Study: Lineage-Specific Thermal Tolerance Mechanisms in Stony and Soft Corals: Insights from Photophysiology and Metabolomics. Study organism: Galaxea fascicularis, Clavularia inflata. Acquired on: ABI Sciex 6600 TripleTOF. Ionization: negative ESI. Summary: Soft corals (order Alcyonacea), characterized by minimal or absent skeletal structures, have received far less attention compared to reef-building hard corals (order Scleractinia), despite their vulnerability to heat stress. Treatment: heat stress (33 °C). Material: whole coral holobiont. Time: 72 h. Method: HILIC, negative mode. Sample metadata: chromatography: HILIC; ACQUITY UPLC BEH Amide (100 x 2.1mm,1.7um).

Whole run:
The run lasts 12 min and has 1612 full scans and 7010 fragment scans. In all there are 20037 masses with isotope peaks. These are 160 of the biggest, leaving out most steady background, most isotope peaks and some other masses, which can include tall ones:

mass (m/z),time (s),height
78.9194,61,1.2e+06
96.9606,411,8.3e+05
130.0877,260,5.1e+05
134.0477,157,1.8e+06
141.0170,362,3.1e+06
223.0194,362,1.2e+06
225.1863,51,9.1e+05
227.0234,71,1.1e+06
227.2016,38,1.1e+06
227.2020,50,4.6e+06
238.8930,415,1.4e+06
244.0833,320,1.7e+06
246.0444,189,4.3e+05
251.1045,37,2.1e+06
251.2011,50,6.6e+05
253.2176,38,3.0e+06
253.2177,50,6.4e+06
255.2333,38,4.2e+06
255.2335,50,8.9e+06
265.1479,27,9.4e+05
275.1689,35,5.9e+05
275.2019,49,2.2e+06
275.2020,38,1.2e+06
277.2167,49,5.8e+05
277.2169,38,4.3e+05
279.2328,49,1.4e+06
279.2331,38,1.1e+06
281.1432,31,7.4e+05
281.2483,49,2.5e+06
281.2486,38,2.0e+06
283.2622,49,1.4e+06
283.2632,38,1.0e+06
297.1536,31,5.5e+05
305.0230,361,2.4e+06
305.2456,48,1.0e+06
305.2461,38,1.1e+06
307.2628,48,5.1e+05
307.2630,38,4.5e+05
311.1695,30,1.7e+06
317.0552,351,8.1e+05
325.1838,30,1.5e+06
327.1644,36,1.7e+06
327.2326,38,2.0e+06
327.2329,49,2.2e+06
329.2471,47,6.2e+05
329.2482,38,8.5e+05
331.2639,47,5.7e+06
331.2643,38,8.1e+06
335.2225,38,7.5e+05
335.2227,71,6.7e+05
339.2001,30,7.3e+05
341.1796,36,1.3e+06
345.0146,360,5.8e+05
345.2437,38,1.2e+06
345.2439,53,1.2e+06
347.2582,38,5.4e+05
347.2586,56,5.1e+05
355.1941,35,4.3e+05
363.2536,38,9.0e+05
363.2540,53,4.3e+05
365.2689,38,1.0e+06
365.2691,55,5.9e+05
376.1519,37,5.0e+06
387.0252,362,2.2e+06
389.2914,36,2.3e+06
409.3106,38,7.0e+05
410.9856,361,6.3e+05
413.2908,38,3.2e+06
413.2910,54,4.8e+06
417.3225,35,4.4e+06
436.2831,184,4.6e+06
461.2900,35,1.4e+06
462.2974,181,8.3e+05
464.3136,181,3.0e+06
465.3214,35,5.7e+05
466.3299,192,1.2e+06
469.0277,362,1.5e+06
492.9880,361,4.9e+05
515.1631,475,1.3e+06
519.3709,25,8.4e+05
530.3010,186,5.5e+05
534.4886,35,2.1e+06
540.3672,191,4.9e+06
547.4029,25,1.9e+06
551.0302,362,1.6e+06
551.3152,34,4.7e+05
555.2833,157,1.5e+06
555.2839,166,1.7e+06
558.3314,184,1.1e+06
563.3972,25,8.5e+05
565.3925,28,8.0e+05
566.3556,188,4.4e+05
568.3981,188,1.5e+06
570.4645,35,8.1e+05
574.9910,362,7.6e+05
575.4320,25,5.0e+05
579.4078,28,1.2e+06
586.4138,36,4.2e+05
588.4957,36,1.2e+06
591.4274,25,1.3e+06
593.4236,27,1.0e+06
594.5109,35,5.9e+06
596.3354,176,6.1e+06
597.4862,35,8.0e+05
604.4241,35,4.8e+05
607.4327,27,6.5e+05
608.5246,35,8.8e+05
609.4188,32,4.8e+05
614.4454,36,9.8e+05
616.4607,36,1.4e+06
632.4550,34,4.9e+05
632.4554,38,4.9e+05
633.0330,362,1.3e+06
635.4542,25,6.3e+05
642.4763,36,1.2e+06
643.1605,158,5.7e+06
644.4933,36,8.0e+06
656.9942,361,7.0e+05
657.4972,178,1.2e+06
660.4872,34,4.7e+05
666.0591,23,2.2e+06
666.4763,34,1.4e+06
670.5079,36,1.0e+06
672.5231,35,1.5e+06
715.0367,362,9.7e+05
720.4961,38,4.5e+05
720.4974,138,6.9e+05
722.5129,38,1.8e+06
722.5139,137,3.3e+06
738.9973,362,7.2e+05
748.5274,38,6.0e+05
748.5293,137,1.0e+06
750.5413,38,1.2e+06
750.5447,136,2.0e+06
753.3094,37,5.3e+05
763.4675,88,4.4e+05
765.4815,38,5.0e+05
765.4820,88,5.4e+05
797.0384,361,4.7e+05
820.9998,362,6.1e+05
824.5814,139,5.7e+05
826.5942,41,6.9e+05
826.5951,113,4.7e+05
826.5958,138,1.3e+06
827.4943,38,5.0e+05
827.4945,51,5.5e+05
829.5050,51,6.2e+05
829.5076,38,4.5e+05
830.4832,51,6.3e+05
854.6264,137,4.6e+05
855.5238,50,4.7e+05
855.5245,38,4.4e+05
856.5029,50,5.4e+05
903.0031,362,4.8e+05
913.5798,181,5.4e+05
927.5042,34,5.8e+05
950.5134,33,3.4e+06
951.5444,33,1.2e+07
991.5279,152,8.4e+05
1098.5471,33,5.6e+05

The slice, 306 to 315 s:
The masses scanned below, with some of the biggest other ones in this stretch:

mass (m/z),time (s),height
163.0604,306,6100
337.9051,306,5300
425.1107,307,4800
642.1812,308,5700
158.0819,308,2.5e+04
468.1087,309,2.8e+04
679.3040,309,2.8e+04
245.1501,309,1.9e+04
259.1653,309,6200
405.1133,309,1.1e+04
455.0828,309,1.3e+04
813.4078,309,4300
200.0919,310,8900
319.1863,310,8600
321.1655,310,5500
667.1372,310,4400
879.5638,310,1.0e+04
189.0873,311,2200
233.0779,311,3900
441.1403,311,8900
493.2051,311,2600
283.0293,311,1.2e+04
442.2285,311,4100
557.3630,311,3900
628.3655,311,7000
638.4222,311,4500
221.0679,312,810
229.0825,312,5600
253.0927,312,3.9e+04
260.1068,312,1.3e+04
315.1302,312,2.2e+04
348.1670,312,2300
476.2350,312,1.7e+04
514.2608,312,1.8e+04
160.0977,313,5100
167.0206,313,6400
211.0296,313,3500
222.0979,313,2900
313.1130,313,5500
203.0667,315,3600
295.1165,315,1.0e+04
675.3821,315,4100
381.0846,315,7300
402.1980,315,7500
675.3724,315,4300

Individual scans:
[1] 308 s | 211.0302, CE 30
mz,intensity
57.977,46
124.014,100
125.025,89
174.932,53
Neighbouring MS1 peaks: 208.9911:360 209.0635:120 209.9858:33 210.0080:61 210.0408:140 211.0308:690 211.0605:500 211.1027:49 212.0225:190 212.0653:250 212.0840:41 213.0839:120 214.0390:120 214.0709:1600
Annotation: Ion formula C7H7N4O2S-; adduct and structure open. This scan alone may not settle the call.

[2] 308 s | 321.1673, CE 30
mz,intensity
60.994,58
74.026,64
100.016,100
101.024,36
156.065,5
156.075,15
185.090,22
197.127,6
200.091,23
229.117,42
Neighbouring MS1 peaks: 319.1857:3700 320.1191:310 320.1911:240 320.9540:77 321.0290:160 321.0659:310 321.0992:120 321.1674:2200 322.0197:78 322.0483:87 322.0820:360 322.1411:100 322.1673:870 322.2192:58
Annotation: Small ions: 101.024 C4H5O3-, 74.026 C2H4NO2-. Often a marker: 74.026 (glycinate); isomers are possible.

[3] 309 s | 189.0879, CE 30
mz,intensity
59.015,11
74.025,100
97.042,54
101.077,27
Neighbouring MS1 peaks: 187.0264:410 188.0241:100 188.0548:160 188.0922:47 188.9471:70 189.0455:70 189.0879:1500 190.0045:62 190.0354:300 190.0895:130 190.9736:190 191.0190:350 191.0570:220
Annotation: C7H13N2O4-; most likely C7H14N2O4 as [M-H]-. No structure assigned. Class: Carboxylic acids and derivatives.
Peaks: 97.042 C4H5N2O- (loss of C3H8O3) | 74.025 C2H4NO2-

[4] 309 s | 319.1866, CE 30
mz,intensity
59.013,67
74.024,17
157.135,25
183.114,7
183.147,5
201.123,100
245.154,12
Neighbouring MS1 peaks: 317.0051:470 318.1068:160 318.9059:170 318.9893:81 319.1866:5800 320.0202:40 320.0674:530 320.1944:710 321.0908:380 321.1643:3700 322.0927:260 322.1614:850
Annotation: Mass differences fit C6H10O5 to 157.135. Small ions: 157.135 C8H17N2O-, 74.024 C2H4NO2-, 59.013 C2H3O2-. Often a marker: 74.024 (glycinate); isomers are possible.

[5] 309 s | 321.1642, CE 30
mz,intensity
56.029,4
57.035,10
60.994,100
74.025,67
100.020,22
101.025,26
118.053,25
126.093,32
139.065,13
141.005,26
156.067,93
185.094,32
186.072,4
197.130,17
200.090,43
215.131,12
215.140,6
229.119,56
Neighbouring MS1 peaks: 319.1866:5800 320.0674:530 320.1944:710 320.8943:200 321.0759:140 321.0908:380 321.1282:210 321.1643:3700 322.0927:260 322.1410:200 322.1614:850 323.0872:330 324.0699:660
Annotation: Small ions: 126.093 C7H12NO-, 101.025 C4H5O3-, 74.025 C2H4NO2-, 57.035 C3H5O-. Often a marker: 74.025 (glycinate); isomers are possible. Tentative formulas, best first: C13H25N2O7-, score 0.18.

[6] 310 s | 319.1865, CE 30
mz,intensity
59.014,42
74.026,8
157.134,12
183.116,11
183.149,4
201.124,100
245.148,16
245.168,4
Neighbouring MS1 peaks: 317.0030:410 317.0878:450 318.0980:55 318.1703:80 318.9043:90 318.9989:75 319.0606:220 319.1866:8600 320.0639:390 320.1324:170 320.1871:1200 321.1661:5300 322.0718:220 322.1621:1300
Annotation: Mass differences fit C6H10O5 to 157.134. Tentative formulas, best first: C14H27N2O6-, score 0.57. Top candidate: [M-H]- of C14H28N2O6. Assuming C14H27N2O6-: assigned product ions: 201.124 C9H17N2O3-, 157.134 C8H17N2O-, 59.014 C2H3O2-.

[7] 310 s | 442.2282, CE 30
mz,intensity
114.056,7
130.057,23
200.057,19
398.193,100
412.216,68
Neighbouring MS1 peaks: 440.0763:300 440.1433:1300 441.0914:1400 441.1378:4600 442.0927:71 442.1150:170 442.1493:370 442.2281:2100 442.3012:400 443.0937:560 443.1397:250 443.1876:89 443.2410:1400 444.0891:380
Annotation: Small ions: 114.056 C5H8NO2-.

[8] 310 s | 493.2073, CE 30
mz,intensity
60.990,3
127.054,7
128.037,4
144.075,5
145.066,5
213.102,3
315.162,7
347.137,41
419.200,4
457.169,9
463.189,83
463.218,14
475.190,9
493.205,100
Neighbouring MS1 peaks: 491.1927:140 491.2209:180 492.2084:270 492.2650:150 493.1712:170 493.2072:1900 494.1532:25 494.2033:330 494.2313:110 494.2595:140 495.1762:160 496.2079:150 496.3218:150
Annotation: Tentative formulas, best first: C26H29N4O6-, score 0.26.

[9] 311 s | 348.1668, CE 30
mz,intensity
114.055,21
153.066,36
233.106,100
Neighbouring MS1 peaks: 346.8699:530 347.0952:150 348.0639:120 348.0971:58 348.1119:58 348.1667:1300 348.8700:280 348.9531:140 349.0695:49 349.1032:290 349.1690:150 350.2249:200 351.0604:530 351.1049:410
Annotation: Tentative composition C16H22N5O4-. This scan alone may not settle the call.
Peaks: 153.066 C7H9N2O2-

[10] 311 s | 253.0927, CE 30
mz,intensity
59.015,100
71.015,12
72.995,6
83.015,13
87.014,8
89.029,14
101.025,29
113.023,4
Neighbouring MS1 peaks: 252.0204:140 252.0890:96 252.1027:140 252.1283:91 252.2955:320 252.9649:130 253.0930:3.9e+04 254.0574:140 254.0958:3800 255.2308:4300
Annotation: C9H17O8-; most likely C9H18O8 as [M-H]-. No structure assigned. This scan alone may not settle the call.
Structure candidates for C9H18O8 [M-H]-, most likely first: OCC(O)COC1OC(CO)C(O)C(O)C1O 0.29 | 2-(alpha-galactosyl)glycerol, OCC(CO)OC1OC(CO)C(O)C(O)C1O 0.24 | monogalactosylglycerol, OCC1OC(C(O)(CO)CO)C(O)C(O)C1O 0.05 | OCC(O)C(O)C(O)C1OC(CO)C(O)C1O 0.03 | something else 0.39
Peaks: 101.025 C4H5O3- | 59.015 C2H3O2-

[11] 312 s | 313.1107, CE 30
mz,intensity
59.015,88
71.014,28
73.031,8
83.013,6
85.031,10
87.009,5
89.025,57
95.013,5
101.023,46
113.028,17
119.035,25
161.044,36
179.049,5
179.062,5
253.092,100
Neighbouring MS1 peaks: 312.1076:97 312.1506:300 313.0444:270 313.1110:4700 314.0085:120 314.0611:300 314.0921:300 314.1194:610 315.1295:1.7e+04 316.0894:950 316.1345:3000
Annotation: Appears at about the same time as scan 10, and together they fit one molecule, C9H18O8, as [M-H]- there and [M+CH3COO]- here. So this ion is probably C11H21O10-.
Structure candidates for C9H18O8 [M+CH3COO]-, most likely first: OCC(O)COC1OC(CO)C(O)C(O)C1O 0.27 | 2-(alpha-galactosyl)glycerol, OCC(CO)OC1OC(CO)C(O)C(O)C1O 0.12 | 3-(2,3-dihydroxypropoxy)-6-(hydroxymethyl)oxane-2,4,5-triol, OCC(O)COC1C(O)OC(CO)C(O)C1O 0.07 | 6-(2,3-dihydroxypropoxymethyl)oxane-2,3,4,5-tetrol, OCC(O)COCC1OC(O)C(O)C(O)C1O 0.04 | CC(O)(CO)OC1OC(CO)C(O)C(O)C1O 0.03 | something else 0.47
Peaks: 253.092 C9H17O8- (loss of C2H4O2) | 119.035 C4H7O4- | 95.013 C5H3O2- | 89.025 C3H5O3- | 87.009 C3H3O3- | 85.031 C4H5O2- | 83.013 C4H3O2- | 71.014 C3H3O2- | 59.015 C2H3O2-

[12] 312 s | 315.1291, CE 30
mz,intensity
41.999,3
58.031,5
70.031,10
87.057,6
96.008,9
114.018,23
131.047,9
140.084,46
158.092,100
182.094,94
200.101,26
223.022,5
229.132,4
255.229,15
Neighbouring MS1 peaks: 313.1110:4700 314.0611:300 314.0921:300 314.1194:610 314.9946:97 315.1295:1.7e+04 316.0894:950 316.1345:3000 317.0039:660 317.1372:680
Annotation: Tentative composition C12H19N4O6-.
Peaks: 182.094 C8H12N3O2- | 131.047 C4H7N2O3- | 96.008 C4H2NO2- | 87.057 C3H7N2O-

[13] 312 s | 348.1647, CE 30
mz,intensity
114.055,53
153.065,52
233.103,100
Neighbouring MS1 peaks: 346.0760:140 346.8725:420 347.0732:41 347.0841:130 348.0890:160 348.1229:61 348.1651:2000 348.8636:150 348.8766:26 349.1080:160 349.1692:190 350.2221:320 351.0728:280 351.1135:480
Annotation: Tentative composition C16H22N5O4-. This scan alone may not settle the call.
Peaks: 233.103 C11H13N4O2- | 153.065 C5H7N5O-•

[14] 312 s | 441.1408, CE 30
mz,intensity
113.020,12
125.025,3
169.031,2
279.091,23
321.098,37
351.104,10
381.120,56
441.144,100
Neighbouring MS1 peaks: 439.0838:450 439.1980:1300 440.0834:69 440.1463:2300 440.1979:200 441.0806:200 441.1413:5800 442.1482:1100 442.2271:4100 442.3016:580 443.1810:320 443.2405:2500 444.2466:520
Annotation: Mass differences fit C2H4O2 to 381.120, C6H10O5 to 279.091.

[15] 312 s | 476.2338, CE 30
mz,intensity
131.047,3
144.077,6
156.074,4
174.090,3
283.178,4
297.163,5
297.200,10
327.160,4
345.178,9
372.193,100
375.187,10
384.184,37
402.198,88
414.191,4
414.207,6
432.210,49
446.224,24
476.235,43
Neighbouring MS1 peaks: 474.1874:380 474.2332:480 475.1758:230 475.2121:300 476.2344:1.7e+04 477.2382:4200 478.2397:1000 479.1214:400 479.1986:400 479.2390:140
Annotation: Mass differences fit CH2O to 446.224. Small ions: 144.077 C5H10N3O2-.

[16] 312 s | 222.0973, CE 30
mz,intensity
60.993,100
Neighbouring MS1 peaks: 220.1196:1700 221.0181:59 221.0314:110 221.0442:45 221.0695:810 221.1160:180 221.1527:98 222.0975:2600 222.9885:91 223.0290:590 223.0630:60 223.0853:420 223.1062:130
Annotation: Tentative composition C8H16NO6-.
Peaks: 60.993 CHO3-

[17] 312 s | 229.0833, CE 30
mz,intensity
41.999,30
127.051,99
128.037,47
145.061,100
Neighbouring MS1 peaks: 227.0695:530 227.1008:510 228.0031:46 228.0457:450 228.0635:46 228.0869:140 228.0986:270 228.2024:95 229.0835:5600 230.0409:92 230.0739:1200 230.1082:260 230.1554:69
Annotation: Ion formula C9H13N2O5-; adduct and structure open. Class: Carboxylic acids and derivatives.
Peaks: 145.061 C5H9N2O3- (loss of C4H4O2) | 127.051 C5H7N2O2- | 41.999 CNO-

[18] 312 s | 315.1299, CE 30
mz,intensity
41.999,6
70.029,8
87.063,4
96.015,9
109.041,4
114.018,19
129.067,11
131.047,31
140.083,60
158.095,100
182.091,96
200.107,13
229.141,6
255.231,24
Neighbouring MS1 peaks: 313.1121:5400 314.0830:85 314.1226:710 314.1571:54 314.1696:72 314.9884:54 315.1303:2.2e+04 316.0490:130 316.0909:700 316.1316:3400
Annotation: Tentative composition C12H19N4O6-.
Peaks: 140.083 C6H10N3O- | 131.047 C4H7N2O3- | 129.067 C5H9N2O2- | 41.999 CNO-

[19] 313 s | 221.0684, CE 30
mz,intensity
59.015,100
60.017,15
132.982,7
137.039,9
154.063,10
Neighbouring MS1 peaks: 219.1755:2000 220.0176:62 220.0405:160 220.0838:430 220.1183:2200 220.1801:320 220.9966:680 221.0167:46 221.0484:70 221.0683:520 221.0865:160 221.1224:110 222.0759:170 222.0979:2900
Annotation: Small ions: 59.015 C2H3O2-. Tentative formulas, best first: C7H14N2O4P-, score 0.48. The spectrum may be mixed.

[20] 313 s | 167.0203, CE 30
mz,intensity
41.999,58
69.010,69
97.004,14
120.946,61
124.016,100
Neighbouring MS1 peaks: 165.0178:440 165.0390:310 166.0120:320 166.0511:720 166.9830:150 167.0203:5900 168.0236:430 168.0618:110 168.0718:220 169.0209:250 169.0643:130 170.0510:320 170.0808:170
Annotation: Ion formula C5H3N4O3-; adduct and structure open.
Peaks: 124.016 C4H2N3O2- (loss of HNCO) | 97.004 C3HN2O2- (loss of C2H2N2O) | 69.010 C2HN2O- (loss of C3H2N2O2) | 41.999 CNO-

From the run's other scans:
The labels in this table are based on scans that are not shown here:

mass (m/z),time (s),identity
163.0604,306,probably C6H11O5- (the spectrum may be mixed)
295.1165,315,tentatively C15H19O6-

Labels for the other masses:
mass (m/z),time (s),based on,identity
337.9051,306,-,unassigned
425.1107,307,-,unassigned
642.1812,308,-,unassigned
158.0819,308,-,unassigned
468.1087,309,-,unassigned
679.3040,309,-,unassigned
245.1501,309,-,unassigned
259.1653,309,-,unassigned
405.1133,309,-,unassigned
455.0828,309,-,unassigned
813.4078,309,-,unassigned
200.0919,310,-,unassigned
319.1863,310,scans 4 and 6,unassigned
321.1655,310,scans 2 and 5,unassigned
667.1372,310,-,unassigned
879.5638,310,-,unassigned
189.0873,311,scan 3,probably C7H14N2O4 [M-H]-
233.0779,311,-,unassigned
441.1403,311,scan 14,unassigned
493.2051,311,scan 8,unassigned
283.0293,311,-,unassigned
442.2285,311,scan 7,unassigned
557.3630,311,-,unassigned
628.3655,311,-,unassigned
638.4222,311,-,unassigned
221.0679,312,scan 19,unassigned
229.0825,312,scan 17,C9H13N2O5-
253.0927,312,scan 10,probably C9H18O8 [M-H]-
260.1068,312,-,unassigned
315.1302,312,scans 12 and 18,tentatively C12H19N4O6-
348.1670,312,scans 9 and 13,tentatively C16H22N5O4-
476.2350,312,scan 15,unassigned
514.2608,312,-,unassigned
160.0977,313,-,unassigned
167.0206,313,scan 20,C5H3N4O3-
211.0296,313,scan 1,probably C7H7N4O2S-
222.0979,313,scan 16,tentatively C8H16NO6-
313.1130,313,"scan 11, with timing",probably [M+CH3COO]- of the molecule that gives 253.0927 (C9H18O8)
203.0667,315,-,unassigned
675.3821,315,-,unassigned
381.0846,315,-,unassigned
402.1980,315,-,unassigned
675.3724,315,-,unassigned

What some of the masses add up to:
- At 312 s, 2 masses probably come from one molecule, C9H18O8: 253.0927 [M-H]- and 313.1130 [M+CH3COO]-.